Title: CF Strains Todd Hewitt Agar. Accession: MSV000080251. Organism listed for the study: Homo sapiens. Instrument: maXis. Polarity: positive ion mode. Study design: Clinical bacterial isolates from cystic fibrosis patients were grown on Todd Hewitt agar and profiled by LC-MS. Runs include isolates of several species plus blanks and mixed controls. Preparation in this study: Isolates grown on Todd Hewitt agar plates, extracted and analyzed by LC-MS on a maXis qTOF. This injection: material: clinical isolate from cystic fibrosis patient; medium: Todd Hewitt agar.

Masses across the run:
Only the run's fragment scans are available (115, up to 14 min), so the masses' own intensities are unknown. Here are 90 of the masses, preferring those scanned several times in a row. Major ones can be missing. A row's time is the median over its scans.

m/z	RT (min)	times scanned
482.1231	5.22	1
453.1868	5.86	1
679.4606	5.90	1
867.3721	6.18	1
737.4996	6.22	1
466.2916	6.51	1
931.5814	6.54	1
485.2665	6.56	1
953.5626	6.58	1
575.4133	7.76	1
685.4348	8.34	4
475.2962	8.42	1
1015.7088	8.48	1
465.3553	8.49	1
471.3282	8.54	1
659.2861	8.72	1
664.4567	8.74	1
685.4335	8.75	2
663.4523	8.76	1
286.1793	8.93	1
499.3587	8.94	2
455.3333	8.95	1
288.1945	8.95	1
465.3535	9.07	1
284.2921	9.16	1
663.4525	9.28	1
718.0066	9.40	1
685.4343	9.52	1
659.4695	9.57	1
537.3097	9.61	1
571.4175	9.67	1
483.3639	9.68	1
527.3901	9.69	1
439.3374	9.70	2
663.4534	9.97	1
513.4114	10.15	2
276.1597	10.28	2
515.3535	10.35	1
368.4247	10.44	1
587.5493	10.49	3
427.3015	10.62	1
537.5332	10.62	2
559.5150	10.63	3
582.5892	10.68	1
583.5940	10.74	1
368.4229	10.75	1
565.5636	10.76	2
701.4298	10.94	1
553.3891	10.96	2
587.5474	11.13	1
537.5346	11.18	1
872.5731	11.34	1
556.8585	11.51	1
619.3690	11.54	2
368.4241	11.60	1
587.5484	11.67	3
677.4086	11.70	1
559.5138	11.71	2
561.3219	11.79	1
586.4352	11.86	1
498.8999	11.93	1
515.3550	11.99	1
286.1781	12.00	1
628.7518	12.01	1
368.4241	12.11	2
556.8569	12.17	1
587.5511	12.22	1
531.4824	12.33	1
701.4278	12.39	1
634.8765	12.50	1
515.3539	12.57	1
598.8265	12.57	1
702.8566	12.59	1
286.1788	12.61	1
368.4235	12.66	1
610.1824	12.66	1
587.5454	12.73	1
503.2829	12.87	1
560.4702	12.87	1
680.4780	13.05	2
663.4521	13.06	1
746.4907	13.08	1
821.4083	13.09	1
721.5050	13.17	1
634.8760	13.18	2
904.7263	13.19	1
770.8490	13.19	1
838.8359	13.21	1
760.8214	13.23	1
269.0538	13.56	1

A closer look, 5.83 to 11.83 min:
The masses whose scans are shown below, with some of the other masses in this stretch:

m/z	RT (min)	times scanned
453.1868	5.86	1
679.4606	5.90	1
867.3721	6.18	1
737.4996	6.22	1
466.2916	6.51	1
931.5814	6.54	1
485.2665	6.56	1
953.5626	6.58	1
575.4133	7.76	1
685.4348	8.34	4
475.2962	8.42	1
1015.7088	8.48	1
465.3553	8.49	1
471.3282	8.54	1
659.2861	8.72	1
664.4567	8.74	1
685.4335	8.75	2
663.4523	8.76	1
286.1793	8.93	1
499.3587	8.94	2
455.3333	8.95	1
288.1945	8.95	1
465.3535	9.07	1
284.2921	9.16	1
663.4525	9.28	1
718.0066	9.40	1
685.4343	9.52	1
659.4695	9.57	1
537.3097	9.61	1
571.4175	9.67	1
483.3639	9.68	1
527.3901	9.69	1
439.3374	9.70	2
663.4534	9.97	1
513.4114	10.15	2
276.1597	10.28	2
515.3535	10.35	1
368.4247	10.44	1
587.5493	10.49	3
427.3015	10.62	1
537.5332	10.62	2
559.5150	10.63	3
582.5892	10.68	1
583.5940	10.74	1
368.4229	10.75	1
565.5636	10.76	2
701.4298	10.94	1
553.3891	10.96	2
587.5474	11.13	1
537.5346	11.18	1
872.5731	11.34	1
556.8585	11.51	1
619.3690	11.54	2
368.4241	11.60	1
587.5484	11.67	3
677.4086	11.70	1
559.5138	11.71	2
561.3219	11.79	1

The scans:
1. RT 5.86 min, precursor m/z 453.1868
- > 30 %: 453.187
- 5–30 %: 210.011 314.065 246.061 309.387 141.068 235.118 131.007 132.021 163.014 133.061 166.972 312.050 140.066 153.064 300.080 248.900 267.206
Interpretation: Ion formula probably C24H30NaO7+. Another ion of the same compound would help confirm this.

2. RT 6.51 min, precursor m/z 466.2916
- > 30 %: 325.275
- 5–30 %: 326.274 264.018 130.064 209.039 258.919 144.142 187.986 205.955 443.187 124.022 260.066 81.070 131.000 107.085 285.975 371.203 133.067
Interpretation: Level 3: LPE 17:1 | C22H44NO7P | [M+H]+.
Peak formulas, by exact mass: 81.070 C6H9+ | 107.085 C8H11+ | 130.064 C9H8N+ | 325.275 C20H37O3+

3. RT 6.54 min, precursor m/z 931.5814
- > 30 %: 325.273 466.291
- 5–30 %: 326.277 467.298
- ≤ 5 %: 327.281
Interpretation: Elutes with scan 2, and the two masses fit one molecule, C22H44NO7P, as [M+H]+ there and [2M+H]+ here. The ion is then C44H89N2O14P2+.

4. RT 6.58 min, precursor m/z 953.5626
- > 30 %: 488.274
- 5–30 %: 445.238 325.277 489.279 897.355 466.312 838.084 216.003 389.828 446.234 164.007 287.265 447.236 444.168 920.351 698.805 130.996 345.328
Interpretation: Comes out with scan 2, and together they fit one molecule, C22H44NO7P, as [M+H]+ there and [2M+Na]+ here. The ion is then C44H88N2NaO14P2+.
Peak formulas, by exact mass: 164.007 C2H8NNaO4P+

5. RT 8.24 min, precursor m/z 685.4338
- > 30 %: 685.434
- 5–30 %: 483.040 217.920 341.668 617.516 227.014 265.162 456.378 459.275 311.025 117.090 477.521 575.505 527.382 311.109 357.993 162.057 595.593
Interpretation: Ion formula C42H63NaO4P+; adduct and structure open. Another ion of the same compound would help confirm this.

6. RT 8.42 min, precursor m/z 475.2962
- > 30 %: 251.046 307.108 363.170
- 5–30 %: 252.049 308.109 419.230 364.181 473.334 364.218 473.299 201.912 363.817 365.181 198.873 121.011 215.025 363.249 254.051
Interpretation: Ion formula probably C28H44O4P+. This scan alone may not settle the call.
Candidates for C28H43O4P [M+H]+, with the chance of each: 13% CC(C)(C)CC(C)(C)c1ccc(OP(=O)(O)Oc2ccc(C(C)(C)CC(C)(C)C)cc2)cc1 | 4% bis(4-tert-butylphenyl) 2-ethylhexyl phosphate, CCCCC(CC)COP(=O)(Oc1ccc(C(C)(C)C)cc1)Oc1ccc(C(C)(C)C)cc1 | 3% bis(4-octylphenyl) hydrogen phosphate, CCCCCCCCc1ccc(OP(=O)(O)Oc2ccc(CCCCCCCC)cc2)cc1 | 80% other
Peak formulas, by exact mass: 307.108 C16H20O4P+ | 363.170 C20H28O4P+ | 419.230 C24H36O4P+ loss of C4H8

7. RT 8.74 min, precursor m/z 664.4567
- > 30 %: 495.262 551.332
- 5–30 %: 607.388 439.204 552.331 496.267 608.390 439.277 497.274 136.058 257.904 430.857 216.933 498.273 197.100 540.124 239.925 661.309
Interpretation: Ion formula probably C42H64O4P+. The selected precursor is its M+1 isotope peak.

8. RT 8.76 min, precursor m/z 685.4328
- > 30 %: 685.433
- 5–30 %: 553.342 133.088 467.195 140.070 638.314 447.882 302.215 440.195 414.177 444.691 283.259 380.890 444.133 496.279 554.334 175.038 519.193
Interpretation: Ion formula C42H63NaO4P+; adduct and structure open. Another ion of the same compound would help confirm this.

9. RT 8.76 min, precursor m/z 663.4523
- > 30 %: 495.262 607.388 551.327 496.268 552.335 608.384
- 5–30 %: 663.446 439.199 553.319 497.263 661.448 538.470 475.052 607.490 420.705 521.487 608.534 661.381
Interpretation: [M+H]+ of C42H63O4P; best candidate, uncertain: Tris(2,4-di-tert-butylphenyl)phosphate, CC(C)(C)c1ccc(OP(=O)(Oc2ccc(C(C)(C)C)cc2C(C)(C)C)Oc2ccc(C(C)(C)C)cc2C(C)(C)C)c(C(C)(C)C)c1. Likely class: Organic phosphoric acids and derivatives.
Candidates for C42H63O4P [M+H]+, with the chance of each: 52% Tris(2,4-di-tert-butylphenyl)phosphate, CC(C)(C)c1ccc(OP(=O)(Oc2ccc(C(C)(C)C)cc2C(C)(C)C)Oc2ccc(C(C)(C)C)cc2C(C)(C)C)c(C(C)(C)C)c1 | 9% tris(2,6-ditert-butylphenyl) phosphate, CC(C)(C)c1cccc(C(C)(C)C)c1OP(=O)(Oc1c(C(C)(C)C)cccc1C(C)(C)C)Oc1c(C(C)(C)C)cccc1C(C)(C)C | 39% other
Peak formulas, by exact mass: 439.199 C26H32O4P+ | 495.262 C30H40O4P+ | 551.327 C34H48O4P+ | 607.388 C38H56O4P+ loss of C4H8 | 663.446 precursor

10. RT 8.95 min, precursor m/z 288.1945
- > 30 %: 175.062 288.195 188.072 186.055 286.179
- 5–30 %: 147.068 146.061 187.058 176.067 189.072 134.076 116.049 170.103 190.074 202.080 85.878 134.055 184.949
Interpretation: Ion formula C18H26NO2+; adduct and structure open. This scan alone may not settle the call.

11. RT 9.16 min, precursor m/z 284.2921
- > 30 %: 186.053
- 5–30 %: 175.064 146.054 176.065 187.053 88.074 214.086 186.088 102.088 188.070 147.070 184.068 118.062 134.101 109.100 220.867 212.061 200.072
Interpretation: Ion formula probably C18H38NO+. This scan alone may not settle the call. Some main peaks are unassigned, so the spectrum may be mixed.

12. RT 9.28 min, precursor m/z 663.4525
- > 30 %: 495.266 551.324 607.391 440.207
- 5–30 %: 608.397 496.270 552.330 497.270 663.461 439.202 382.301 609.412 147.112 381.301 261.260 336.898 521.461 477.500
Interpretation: Tentatively Tris(2,4-di-tert-butylphenyl)phosphate, CC(C)(C)c1ccc(OP(=O)(Oc2ccc(C(C)(C)C)cc2C(C)(C)C)Oc2ccc(C(C)(C)C)cc2C(C)(C)C)c(C(C)(C)C)c1 or a related isomer (C42H63O4P, [M+H]+). Likely class: Organic phosphoric acids and derivatives.
Candidates for C42H63O4P [M+H]+, with the chance of each: 21% Tris(2,4-di-tert-butylphenyl)phosphate, CC(C)(C)c1ccc(OP(=O)(Oc2ccc(C(C)(C)C)cc2C(C)(C)C)Oc2ccc(C(C)(C)C)cc2C(C)(C)C)c(C(C)(C)C)c1 | 3% tris(2,6-ditert-butylphenyl) phosphate, CC(C)(C)c1cccc(C(C)(C)C)c1OP(=O)(Oc1c(C(C)(C)C)cccc1C(C)(C)C)Oc1c(C(C)(C)C)cccc1C(C)(C)C | 76% other
Peak formulas, by exact mass: 439.202 C26H32O4P+ | 495.266 C30H40O4P+ | 551.324 C34H48O4P+ | 607.391 C38H56O4P+ loss of C4H8

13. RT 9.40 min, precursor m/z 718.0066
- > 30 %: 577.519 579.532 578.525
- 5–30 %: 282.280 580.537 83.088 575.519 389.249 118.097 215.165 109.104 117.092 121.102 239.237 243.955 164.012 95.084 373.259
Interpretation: Fragments with one fitting formula: 121.102 C9H13+, 118.097 C4H12N3O+, 117.092 C6H13O2+. Formula: undetermined. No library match.

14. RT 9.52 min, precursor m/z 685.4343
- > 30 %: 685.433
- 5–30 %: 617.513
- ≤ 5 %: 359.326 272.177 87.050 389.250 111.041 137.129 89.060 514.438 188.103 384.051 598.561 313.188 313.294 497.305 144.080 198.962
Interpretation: Ion formula C42H63NaO4P+; adduct and structure open. Another ion of the same compound would help confirm this.

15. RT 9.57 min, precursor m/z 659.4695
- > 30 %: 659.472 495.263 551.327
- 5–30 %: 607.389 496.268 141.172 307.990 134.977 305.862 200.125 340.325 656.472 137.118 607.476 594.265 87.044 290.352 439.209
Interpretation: Fragments with one fitting formula: 87.044 C4H7O2+. Formula: undetermined. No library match.

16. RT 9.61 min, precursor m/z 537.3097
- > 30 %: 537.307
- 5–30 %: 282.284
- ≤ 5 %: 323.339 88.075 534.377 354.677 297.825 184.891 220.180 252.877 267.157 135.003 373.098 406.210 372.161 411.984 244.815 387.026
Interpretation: Ion formula probably C31H47NaO4P+. Another ion of the same compound would help confirm this.

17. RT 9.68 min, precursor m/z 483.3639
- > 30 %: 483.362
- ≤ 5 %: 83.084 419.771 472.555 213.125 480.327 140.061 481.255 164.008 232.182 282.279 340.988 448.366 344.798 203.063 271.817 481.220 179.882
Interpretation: Ion formula probably C26H52NaO6+. Another ion of the same compound would help confirm this.

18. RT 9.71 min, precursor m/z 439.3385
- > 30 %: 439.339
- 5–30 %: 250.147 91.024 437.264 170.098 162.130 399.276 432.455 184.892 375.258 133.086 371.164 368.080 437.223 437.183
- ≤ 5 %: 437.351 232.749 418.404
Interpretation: Ion formula probably C24H48NaO5+. Another ion of the same compound would help confirm this.

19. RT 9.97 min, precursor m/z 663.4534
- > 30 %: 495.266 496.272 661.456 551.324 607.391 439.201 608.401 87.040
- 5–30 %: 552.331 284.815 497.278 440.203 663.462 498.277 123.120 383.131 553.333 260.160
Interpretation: Ion C42H64O4P+, likely [M+H]+ of C42H63O4P; structure open. Likely class: Organic phosphoric acids and derivatives.
Candidates for C42H63O4P [M+H]+, with the chance of each: 21% Tris(2,4-di-tert-butylphenyl)phosphate, CC(C)(C)c1ccc(OP(=O)(Oc2ccc(C(C)(C)C)cc2C(C)(C)C)Oc2ccc(C(C)(C)C)cc2C(C)(C)C)c(C(C)(C)C)c1 | 7% tris(2,6-ditert-butylphenyl) phosphate, CC(C)(C)c1cccc(C(C)(C)C)c1OP(=O)(Oc1c(C(C)(C)C)cccc1C(C)(C)C)Oc1c(C(C)(C)C)cccc1C(C)(C)C | 72% other
Peak formulas, by exact mass: 439.201 C26H32O4P+ | 495.266 C30H40O4P+ | 551.324 C34H48O4P+ | 607.391 C38H56O4P+ loss of C4H8

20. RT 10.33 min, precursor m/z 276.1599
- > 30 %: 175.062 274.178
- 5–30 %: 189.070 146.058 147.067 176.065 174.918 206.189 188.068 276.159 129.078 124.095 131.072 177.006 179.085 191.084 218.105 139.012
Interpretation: Ion C16H22NO3+, likely [M+H]+ of C16H21NO3; structure open.

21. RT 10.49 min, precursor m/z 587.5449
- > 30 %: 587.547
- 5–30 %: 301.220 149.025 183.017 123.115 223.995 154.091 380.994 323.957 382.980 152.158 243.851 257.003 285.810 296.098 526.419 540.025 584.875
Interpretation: Ion formula probably C36H72N2NaO2+. Another ion of the same compound would help confirm this. Some main peaks are unassigned, so the spectrum may be mixed.

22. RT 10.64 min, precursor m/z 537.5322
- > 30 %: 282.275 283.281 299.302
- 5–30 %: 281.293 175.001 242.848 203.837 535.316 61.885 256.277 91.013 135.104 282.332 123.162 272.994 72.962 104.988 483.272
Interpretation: Ion formula probably C34H69N2O2+. Some main peaks are unassigned, so the spectrum may be mixed.

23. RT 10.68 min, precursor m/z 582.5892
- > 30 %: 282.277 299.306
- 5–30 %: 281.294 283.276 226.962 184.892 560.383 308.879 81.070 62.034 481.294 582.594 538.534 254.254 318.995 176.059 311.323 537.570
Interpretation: Ion formula probably C36H76N3O2+. Another ion of the same compound would help confirm this.

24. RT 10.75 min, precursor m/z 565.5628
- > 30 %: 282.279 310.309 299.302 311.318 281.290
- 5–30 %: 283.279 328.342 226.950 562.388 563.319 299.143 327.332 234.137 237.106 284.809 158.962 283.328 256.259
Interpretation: Ion formula C36H73N2O2+; adduct and structure open. This scan alone may not settle the call. Some main peaks are unassigned, so the spectrum may be mixed.

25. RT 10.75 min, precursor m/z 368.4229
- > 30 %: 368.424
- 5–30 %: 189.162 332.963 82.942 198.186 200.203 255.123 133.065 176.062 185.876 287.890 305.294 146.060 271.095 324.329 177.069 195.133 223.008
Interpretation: Ion formula probably C25H54N+. This scan alone may not settle the call.

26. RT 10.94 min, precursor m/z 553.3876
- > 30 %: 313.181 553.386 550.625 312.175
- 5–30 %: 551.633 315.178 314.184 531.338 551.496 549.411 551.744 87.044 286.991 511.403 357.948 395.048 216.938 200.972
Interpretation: Ion formula probably C33H54NaO5+. This scan alone may not settle the call. Some main peaks are unassigned, so the spectrum may be mixed.

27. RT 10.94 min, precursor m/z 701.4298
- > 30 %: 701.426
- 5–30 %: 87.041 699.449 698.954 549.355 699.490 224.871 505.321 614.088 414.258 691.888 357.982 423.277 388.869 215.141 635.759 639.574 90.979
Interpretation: Ion formula probably C40H61O10+. This scan alone may not settle the call.

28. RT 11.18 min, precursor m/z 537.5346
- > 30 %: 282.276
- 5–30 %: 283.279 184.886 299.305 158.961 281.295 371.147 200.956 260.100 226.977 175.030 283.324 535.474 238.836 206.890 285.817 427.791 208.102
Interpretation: Ion formula probably C34H69N2O2+. Some main peaks are unassigned, so the spectrum may be mixed.

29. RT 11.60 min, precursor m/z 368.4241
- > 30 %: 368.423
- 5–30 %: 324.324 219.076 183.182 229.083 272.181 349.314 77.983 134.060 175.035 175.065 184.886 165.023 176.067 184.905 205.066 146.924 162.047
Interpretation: Ion formula probably C25H54N+. This scan alone may not settle the call. Some main peaks are unassigned, so the spectrum may be mixed.

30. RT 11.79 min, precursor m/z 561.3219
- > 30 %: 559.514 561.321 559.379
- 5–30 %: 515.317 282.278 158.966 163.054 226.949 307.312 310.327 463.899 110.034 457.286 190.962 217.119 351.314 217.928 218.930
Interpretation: Neutral losses: CH2O2 to 515.317. Fragments with one fitting formula: 110.034 C4H4N3O+. Formula: undetermined. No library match.

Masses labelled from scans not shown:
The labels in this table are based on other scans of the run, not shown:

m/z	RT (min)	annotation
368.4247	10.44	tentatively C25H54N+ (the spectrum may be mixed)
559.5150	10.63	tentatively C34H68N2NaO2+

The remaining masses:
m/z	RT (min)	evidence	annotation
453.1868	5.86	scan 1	tentatively C24H30NaO7+
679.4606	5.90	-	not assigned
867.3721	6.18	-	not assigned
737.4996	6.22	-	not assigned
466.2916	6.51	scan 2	LPE 17:1, C22H44NO7P [M+H]+
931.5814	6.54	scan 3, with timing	probably [2M+H]+ of the molecule that gives 466.2916 (LPE 17:1)
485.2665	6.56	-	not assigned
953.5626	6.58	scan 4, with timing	probably [2M+Na]+ of the molecule that gives 466.2916 (LPE 17:1)
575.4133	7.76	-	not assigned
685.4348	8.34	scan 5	probably C42H63NaO4P+
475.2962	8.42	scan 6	tentatively C28H44O4P+
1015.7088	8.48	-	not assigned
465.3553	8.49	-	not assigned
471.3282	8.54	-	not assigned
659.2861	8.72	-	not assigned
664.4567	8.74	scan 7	perhaps an isotope peak of C42H64O4P+
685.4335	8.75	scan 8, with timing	probably [M+Na]+ of the molecule that gives 663.4523 (tentatively Tris(2,4-di-tert-butylphenyl)phosphate), usually a lab contaminant
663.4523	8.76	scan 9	tentatively Tris(2,4-di-tert-butylphenyl)phosphate, C42H63O4P [M+H]+, usually a lab contaminant
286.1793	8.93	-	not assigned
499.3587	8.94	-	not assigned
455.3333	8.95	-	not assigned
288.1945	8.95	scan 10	probably C18H26NO2+
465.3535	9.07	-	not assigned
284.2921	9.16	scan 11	tentatively C18H38NO+ (the spectrum may be mixed)
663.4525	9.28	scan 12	tentatively Tris(2,4-di-tert-butylphenyl)phosphate or an isomer, C42H63O4P [M+H]+, usually a lab contaminant
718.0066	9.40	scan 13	not assigned
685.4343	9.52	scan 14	probably C42H63NaO4P+
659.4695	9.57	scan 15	not assigned
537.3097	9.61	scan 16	tentatively C31H47NaO4P+
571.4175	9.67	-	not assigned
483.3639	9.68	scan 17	tentatively C26H52NaO6+
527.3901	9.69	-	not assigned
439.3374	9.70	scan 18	tentatively C24H48NaO5+
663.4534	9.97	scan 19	probably C42H63O4P [M+H]+
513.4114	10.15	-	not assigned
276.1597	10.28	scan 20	probably C16H21NO3 [M+H]+
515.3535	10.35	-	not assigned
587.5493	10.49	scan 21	tentatively C36H72N2NaO2+ (the spectrum may be mixed)
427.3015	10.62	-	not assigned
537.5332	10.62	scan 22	tentatively C34H69N2O2+ (the spectrum may be mixed)
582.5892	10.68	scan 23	tentatively C36H76N3O2+
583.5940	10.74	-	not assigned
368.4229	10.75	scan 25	tentatively C25H54N+
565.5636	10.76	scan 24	probably C36H73N2O2+ (the spectrum may be mixed)
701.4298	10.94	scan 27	tentatively C40H61O10+
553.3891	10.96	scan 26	tentatively C33H54NaO5+ (the spectrum may be mixed)
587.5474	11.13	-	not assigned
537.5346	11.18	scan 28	tentatively C34H69N2O2+ (the spectrum may be mixed)
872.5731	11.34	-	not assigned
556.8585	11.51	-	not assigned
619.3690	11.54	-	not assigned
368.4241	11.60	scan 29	tentatively C25H54N+ (the spectrum may be mixed)
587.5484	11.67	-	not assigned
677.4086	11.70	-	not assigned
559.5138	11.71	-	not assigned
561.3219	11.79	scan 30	not assigned

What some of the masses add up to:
- At 6.51 min, 3 masses probably come from one molecule, LPE 17:1 (C22H44NO7P): 466.2916 [M+H]+, 931.5814 [2M+H]+ and 953.5626 [2M+Na]+.
- At 8.76 min, 2 masses probably come from one molecule, tentatively Tris(2,4-di-tert-butylphenyl)phosphate (C42H63O4P), usually a lab contaminant: 663.4523 [M+H]+ and 685.4335 [M+Na]+.